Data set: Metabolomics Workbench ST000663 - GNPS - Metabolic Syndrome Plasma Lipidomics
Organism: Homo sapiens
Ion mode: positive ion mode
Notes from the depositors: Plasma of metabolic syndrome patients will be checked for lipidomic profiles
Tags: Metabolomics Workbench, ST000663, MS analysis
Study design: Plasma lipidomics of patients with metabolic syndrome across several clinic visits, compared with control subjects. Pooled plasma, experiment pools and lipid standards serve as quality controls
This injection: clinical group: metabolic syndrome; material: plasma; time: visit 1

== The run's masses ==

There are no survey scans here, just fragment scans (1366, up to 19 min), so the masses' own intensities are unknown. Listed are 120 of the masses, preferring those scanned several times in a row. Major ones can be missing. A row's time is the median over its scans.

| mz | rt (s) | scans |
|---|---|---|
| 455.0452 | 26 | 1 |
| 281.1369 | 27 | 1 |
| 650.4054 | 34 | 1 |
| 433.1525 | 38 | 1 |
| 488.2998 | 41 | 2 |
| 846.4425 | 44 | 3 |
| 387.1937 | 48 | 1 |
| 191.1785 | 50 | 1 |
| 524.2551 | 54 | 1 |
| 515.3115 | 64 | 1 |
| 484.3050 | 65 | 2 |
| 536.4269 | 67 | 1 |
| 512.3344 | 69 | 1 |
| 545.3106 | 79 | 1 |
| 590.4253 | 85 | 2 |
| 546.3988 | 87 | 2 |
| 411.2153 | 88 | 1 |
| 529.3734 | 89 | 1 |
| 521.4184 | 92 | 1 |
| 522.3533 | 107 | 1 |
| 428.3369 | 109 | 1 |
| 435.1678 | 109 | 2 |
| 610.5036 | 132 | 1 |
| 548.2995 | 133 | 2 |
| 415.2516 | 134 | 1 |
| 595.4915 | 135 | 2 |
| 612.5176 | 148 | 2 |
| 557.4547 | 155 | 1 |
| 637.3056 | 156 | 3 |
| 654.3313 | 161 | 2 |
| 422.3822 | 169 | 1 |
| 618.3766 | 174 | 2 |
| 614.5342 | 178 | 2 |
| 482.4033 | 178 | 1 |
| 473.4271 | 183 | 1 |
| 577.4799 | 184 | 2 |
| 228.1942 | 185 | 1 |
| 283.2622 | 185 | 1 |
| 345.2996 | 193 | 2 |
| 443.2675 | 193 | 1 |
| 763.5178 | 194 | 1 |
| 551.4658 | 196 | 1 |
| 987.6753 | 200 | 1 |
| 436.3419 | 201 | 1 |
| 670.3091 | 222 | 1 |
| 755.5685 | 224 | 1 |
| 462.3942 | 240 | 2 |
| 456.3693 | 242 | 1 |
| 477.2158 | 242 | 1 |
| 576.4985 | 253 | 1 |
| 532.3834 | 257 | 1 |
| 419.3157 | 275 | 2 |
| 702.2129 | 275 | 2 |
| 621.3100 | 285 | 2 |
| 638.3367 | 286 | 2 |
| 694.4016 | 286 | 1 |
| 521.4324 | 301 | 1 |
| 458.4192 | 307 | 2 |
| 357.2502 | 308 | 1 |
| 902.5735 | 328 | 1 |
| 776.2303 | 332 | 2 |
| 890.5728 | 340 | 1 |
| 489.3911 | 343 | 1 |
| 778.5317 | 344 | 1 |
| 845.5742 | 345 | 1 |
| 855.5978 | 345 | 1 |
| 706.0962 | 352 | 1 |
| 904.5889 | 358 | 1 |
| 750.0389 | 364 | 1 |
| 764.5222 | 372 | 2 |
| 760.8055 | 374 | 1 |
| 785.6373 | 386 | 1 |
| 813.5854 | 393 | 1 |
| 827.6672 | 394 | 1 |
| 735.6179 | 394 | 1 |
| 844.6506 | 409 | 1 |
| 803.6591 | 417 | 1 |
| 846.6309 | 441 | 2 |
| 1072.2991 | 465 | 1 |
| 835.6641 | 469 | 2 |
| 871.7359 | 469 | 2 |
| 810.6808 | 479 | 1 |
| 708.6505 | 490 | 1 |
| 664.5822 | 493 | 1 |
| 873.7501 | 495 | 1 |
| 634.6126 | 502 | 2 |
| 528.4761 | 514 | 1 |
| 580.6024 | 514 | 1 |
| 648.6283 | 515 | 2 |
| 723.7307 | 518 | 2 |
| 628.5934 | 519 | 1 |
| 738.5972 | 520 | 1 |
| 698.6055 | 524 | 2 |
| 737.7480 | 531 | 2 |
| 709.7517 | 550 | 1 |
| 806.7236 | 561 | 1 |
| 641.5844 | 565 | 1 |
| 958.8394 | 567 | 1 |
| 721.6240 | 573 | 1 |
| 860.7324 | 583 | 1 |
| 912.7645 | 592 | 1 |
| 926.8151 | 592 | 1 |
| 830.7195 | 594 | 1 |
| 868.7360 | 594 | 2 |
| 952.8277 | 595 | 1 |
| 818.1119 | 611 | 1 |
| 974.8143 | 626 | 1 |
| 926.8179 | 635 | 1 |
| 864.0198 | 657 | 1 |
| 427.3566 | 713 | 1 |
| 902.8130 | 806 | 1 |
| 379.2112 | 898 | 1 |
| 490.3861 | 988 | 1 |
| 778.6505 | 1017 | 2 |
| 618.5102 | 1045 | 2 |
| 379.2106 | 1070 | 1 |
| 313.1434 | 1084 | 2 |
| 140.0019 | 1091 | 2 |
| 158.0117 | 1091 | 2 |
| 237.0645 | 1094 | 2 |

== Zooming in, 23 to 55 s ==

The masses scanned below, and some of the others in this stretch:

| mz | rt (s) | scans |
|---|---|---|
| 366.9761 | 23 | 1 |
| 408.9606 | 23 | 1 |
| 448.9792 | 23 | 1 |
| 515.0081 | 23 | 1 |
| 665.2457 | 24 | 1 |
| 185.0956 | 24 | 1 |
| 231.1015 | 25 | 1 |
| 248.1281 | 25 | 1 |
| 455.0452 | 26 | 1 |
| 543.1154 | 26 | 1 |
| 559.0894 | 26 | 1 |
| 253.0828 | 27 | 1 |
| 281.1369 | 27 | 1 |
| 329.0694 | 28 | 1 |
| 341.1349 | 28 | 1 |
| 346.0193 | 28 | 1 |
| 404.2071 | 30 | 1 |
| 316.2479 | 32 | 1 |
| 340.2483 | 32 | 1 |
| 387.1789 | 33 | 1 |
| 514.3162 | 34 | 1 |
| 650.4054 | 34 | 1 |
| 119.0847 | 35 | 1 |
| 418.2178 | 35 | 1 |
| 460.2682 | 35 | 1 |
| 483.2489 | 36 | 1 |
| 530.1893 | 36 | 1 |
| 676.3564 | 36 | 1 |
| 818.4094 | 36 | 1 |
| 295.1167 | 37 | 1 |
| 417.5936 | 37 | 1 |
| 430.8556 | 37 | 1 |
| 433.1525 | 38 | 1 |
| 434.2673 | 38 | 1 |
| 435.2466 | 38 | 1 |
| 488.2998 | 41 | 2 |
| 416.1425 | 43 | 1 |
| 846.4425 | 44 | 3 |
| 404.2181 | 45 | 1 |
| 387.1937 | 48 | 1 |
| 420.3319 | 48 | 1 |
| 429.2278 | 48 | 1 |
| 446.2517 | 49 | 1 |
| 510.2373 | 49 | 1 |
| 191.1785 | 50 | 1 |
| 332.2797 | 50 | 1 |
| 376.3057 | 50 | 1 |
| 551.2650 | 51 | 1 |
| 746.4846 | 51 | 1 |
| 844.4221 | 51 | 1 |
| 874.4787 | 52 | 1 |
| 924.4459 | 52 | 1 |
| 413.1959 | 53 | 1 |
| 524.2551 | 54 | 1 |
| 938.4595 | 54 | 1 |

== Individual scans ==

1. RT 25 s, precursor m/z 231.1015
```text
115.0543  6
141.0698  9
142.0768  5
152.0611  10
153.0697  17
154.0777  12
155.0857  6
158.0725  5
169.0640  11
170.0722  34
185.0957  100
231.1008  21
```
Ion formula C14H15O3+; adduct and structure open. Confidence 1.00. Class: Naphthalenes.
Peak formulas, by exact mass:
- 231.1008 = precursor
- 185.0957 = C13H13O+
- 170.0722 = C12H10O+•
- 169.0640 = C12H9O+
- 155.0857 = C12H11+
- 154.0777 = C12H10+•
- 153.0697 = C12H9+
- 152.0611 = C12H8+•
- 141.0698 = C11H9+
- 115.0543 = C9H7+

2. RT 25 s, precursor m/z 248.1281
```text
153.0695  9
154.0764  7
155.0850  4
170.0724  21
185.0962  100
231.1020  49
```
Ion formula C14H18NO3+; adduct and structure open. Confidence 1.00. Class: Naphthalenes.
Peak formulas, by exact mass:
- 231.1020 = C14H15O3+
- 185.0962 = C13H13O+
- 170.0724 = C12H10O+•
- 155.0850 = C12H11+
- 153.0695 = C12H9+

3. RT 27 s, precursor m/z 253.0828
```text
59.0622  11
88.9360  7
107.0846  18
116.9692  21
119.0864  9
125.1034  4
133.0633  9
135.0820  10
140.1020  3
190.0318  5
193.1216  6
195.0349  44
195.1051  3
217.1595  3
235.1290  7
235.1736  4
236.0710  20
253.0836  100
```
Ion formula C14H14NaO3+; adduct and structure open. Another ion of the same compound would help confirm this.

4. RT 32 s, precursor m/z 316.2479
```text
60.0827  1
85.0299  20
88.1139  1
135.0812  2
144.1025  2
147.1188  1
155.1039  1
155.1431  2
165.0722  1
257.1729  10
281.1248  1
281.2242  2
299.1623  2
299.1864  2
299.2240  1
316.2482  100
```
Lipid: CAR 10:0 (C17H33NO4, [M+H]+).
Peak formulas, by exact mass:
- 316.2482 = precursor
- 155.1431 = C10H19O+
- 144.1025 = C7H14NO2+
- 135.0812 = C9H11O+

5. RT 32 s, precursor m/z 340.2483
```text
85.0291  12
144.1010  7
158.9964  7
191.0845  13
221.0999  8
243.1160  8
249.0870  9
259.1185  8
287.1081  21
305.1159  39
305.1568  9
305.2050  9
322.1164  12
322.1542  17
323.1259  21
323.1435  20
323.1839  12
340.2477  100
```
Ion formula probably C19H34NO4+.

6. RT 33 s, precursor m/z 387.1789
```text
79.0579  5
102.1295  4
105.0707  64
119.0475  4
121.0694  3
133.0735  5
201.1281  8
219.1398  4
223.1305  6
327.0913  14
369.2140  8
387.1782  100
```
[M+H]+ of C22H26O6; best candidate, uncertain: Cc1ccc(C2OC3COC(c4ccc(C)cc4)OC3C(C(O)CO)O2)cc1. This scan alone may not settle the call. Confidence 0.56.
Peak formulas, by exact mass:
- 387.1782 = precursor
- 201.1281 = C14H17O+
- 105.0707 = C8H9+
Candidates for C22H26O6 [M+H]+, with the chance of each:
- Cc1ccc(C2OC3COC(c4ccc(C)cc4)OC3C(C(O)CO)O2)cc1: 0.56
- Cc1ccc(COC2OC3COC(c4ccc(C)cc4)OC3C(O)C2O)cc1: 0.04
- none of these: 0.40

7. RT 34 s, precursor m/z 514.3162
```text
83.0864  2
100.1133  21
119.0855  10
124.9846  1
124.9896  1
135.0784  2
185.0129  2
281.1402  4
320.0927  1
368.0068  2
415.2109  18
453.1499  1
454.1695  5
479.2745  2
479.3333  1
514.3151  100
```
Small ions: 119.0855 C9H11+, 83.0864 C6H11+.

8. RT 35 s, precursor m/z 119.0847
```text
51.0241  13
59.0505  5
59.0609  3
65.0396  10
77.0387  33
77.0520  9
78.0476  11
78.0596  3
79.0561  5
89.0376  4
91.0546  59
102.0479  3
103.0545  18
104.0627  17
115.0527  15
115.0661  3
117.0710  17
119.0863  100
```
Ion formula C9H11+; adduct and structure open. Confidence 1.00. Class: Benzene and substituted derivatives.
Peak formulas, by exact mass:
- 119.0863 = precursor
- 104.0627 = C8H8+•
- 103.0545 = C8H7+
- 91.0546 = C7H7+
- 89.0376 = C7H5+
- 77.0387 = C6H5+
- 65.0396 = C5H5+

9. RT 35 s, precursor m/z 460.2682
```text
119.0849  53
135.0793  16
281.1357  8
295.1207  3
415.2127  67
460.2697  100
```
Losses from the precursor: C2H7N to 415.2127. Small ions: 119.0849 C9H11+. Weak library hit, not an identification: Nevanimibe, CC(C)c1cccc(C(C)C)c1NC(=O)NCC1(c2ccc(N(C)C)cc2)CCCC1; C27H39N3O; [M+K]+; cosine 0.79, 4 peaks.

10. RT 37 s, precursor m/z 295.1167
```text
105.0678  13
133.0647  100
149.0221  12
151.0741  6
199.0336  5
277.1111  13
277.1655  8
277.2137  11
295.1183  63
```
Ion formula C15H19O6+; adduct and structure open. This scan alone may not settle the call. Confidence 0.97.
Peak formulas, by exact mass:
- 295.1183 = precursor
- 133.0647 = C9H9O+

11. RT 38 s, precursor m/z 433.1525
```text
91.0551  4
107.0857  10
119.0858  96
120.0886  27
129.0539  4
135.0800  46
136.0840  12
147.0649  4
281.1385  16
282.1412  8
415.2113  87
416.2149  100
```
Small ions: 119.0858 C9H11+, 107.0857 C8H11+.

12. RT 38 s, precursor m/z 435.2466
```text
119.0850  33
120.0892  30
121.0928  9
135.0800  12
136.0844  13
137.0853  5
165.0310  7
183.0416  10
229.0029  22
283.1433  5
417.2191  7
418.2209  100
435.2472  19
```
Losses from the precursor: NH3 to 418.2209. Small ions: 119.0850 C9H11+.

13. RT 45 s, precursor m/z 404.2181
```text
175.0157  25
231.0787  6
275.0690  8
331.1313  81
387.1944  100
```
Likely metal adduct ion. Confidence 0.57.

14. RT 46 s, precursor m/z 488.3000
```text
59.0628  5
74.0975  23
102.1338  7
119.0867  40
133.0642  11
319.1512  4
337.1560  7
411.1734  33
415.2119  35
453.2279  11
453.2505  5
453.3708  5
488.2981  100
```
Small ions: 119.0867 C9H11+, 74.0975 C4H12N+.

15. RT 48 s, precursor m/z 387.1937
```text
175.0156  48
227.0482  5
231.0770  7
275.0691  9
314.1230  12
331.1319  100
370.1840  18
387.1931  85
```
Losses from the precursor: C4H8 to 331.1319. Formula candidates: C19H32O6P+ 0.10.

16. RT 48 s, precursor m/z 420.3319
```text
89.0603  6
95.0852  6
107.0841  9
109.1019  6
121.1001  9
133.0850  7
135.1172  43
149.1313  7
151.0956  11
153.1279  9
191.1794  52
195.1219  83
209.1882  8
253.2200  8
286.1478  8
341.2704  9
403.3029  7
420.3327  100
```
Likely formula C22H42O6 ([M+NH4]+, ion C22H46NO6+). Confidence 0.80.
Peak formulas, by exact mass:
- 420.3327 = precursor
- 341.2704 = C20H37O4+
- 195.1219 = C8H19O5+
- 191.1794 = C14H23+
- 153.1279 = C10H17O+
- 151.0956 = C6H15O4+
- 135.1172 = C10H15+
- 109.1019 = C8H13+
- 95.0852 = C7H11+

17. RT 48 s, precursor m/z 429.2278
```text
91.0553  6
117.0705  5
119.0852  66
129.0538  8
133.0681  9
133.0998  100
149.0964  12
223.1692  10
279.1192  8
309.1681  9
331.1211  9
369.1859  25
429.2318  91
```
Small ions: 119.0852 C9H11+, 117.0705 C9H9+, 91.0553 C7H7+.

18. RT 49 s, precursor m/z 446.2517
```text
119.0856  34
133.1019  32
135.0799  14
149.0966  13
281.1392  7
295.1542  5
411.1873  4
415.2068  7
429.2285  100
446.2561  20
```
Likely formula C25H32O6 ([M+NH4]+, ion C25H36NO6+). This scan alone may not settle the call. Confidence 0.70.
Peak formulas, by exact mass:
- 446.2561 = precursor
- 429.2285 = C25H33O6+
- 295.1542 = C16H23O5+
- 281.1392 = C15H21O5+
- 149.0966 = C10H13O+
- 135.0799 = C9H11O+
- 133.1019 = C10H13+
- 119.0856 = C9H11+
Candidates for C25H32O6 [M+NH4]+, with the chance of each:
- Cc1ccc(C2OC(C(O)CO)C3OC(c4ccc(C)c(C)c4)OC(C)C3O2)cc1C: 0.10
- Cc1ccc(C2OC3COC(c4ccc(C(C)C)cc4)OC3C(C(O)CO)O2)cc1C: 0.07
- Cc1ccc(C2OCC3OC(c4ccc(C(C)C)cc4)OC(C(O)CO)C3O2)cc1C: 0.04
- none of these: 0.79

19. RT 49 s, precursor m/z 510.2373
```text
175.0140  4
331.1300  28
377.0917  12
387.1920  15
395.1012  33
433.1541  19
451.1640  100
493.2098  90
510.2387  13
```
Likely formula C22H38O8P2 ([M+NH4]+, ion C22H42NO8P2+). This scan alone may not settle the call. Confidence 0.78.
Peak formulas, by exact mass:
- 510.2387 = precursor
- 493.2098 = C22H39O8P2+
- 451.1640 = C19H33O8P2+
- 433.1541 = C19H31O7P2+
- 395.1012 = C15H25O8P2+

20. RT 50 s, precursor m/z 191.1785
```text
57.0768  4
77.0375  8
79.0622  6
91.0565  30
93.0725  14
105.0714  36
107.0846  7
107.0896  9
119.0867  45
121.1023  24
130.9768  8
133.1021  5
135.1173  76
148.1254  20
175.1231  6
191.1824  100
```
Losses from the precursor: C4H8 to 135.1173. Small ions: 135.1173 C10H15+, 133.1021 C10H13+.

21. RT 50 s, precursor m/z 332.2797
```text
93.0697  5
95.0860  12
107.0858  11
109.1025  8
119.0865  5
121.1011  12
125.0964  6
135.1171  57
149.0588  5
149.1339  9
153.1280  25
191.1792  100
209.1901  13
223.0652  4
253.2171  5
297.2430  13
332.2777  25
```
Likely formula C18H34O4 ([M+NH4]+, ion C18H38NO4+). Confidence 0.75.
Peak formulas, by exact mass:
- 332.2777 = precursor
- 297.2430 = C18H33O3+
- 253.2171 = C16H29O2+
- 153.1280 = C10H17O+
- 135.1171 = C10H15+
- 125.0964 = C8H13O+
- 121.1011 = C9H13+
- 119.0865 = C9H11+
- 107.0858 = C8H11+
- 95.0860 = C7H11+
- 93.0697 = C7H9+
Candidates for C18H34O4 [M+NH4]+, with the chance of each:
- CC(C)CC(C)(C#CC(C)(CC(C)C)OCCO)OCCO: 0.49
- 2-(2-hydroxyethoxy)ethyl (Z)-tetradec-9-enoate, CCCCC=CCCCCCCCC(=O)OCCOCCO: 0.04
- none of these: 0.47

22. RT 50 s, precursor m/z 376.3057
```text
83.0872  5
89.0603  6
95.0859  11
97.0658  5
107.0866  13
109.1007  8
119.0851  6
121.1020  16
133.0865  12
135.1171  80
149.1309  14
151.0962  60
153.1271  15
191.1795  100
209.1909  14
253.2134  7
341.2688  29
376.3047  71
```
Ion formula probably C20H42NO5+. Confidence 0.75.
Peak formulas, by exact mass:
- 376.3047 = precursor
- 341.2688 = C20H37O4+
- 191.1795 = C14H23+
- 153.1271 = C10H17O+
- 151.0962 = C6H15O4+
- 135.1171 = C10H15+
- 121.1020 = C9H13+
- 119.0851 = C9H11+
- 109.1007 = C8H13+
- 107.0866 = C8H11+
- 97.0658 = C6H9O+
- 95.0859 = C7H11+

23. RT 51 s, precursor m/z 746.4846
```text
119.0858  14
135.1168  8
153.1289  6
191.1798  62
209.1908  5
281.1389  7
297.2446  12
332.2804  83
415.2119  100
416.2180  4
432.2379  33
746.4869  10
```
Small ions: 135.1168 C10H15+, 119.0858 C9H11+. Formula candidates: C42H68NO10+ 0.14.

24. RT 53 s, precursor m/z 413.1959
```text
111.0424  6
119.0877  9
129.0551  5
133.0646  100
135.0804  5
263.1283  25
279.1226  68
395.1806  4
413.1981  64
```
Likely formula C24H28O6 ([M+H]+, ion C24H29O6+). Confidence 0.89.
Peak formulas, by exact mass:
- 413.1981 = precursor
- 279.1226 = C15H19O5+
- 263.1283 = C15H19O4+
- 135.0804 = C9H11O+
- 133.0646 = C9H9O+
- 129.0551 = C6H9O3+

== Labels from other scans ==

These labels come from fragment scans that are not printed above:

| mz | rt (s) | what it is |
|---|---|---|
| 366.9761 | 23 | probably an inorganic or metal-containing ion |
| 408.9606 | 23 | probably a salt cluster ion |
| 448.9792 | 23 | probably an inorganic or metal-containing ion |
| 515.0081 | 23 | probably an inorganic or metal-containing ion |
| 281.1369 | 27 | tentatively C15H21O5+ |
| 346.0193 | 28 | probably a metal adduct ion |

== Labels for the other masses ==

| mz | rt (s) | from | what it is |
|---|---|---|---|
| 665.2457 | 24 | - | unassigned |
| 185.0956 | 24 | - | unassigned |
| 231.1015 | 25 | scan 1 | C14H15O3+ |
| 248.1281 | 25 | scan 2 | C14H18NO3+ |
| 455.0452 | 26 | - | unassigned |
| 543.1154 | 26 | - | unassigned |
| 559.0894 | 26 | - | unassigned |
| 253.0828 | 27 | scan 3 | probably C14H14NaO3+ |
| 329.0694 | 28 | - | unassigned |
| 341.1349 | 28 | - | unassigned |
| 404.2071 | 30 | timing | probably [M+NH4]+ of the molecule that gives 387.1789 (C22H26O6) |
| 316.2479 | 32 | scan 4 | CAR 10:0, C17H33NO4 [M+H]+ |
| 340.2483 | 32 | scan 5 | tentatively C19H34NO4+ |
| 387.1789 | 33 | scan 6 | tentatively Cc1ccc(C2OC3COC(c4ccc(C)cc4)OC3C(C(O)CO)O2)cc1, C22H26O6 [M+H]+ |
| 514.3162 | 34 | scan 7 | unassigned |
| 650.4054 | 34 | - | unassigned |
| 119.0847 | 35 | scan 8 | C9H11+ |
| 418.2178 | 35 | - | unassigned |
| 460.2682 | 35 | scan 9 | unassigned |
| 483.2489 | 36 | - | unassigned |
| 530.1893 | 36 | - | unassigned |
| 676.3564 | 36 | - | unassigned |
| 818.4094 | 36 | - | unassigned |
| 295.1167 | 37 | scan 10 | probably C15H19O6+ |
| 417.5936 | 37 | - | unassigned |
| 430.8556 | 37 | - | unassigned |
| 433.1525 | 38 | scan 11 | unassigned |
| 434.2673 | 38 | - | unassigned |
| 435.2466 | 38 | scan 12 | unassigned |
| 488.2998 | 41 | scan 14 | unassigned |
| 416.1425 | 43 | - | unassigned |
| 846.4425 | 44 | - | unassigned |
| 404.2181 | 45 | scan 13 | probably a metal adduct ion |
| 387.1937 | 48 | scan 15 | unassigned |
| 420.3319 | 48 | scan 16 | probably C22H42O6 [M+NH4]+ |
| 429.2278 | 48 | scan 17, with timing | probably [M+H]+ of the molecule that gives 446.2517 (C25H32O6) |
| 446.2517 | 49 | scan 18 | probably C25H32O6 [M+NH4]+ |
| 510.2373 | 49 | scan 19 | probably C22H38O8P2 [M+NH4]+ |
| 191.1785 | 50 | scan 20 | unassigned |
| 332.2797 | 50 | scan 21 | probably C18H34O4 [M+NH4]+ |
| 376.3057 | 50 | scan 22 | tentatively C20H42NO5+ |
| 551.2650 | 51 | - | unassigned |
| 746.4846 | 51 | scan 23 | unassigned |
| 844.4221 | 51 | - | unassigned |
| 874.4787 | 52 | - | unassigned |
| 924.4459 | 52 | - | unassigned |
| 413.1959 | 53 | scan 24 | probably C24H28O6 [M+H]+ |
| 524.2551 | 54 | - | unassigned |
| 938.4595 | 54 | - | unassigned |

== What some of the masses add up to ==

- At 33 s, 2 masses probably come from one molecule, tentatively Cc1ccc(C2OC3COC(c4ccc(C)cc4)OC3C(C(O)CO)O2)cc1 (C22H26O6): 387.1789 [M+H]+ and 404.2071 [M+NH4]+.
- At 49 s, 2 masses probably come from one molecule, C25H32O6: 446.2517 [M+NH4]+ and 429.2278 [M+H]+.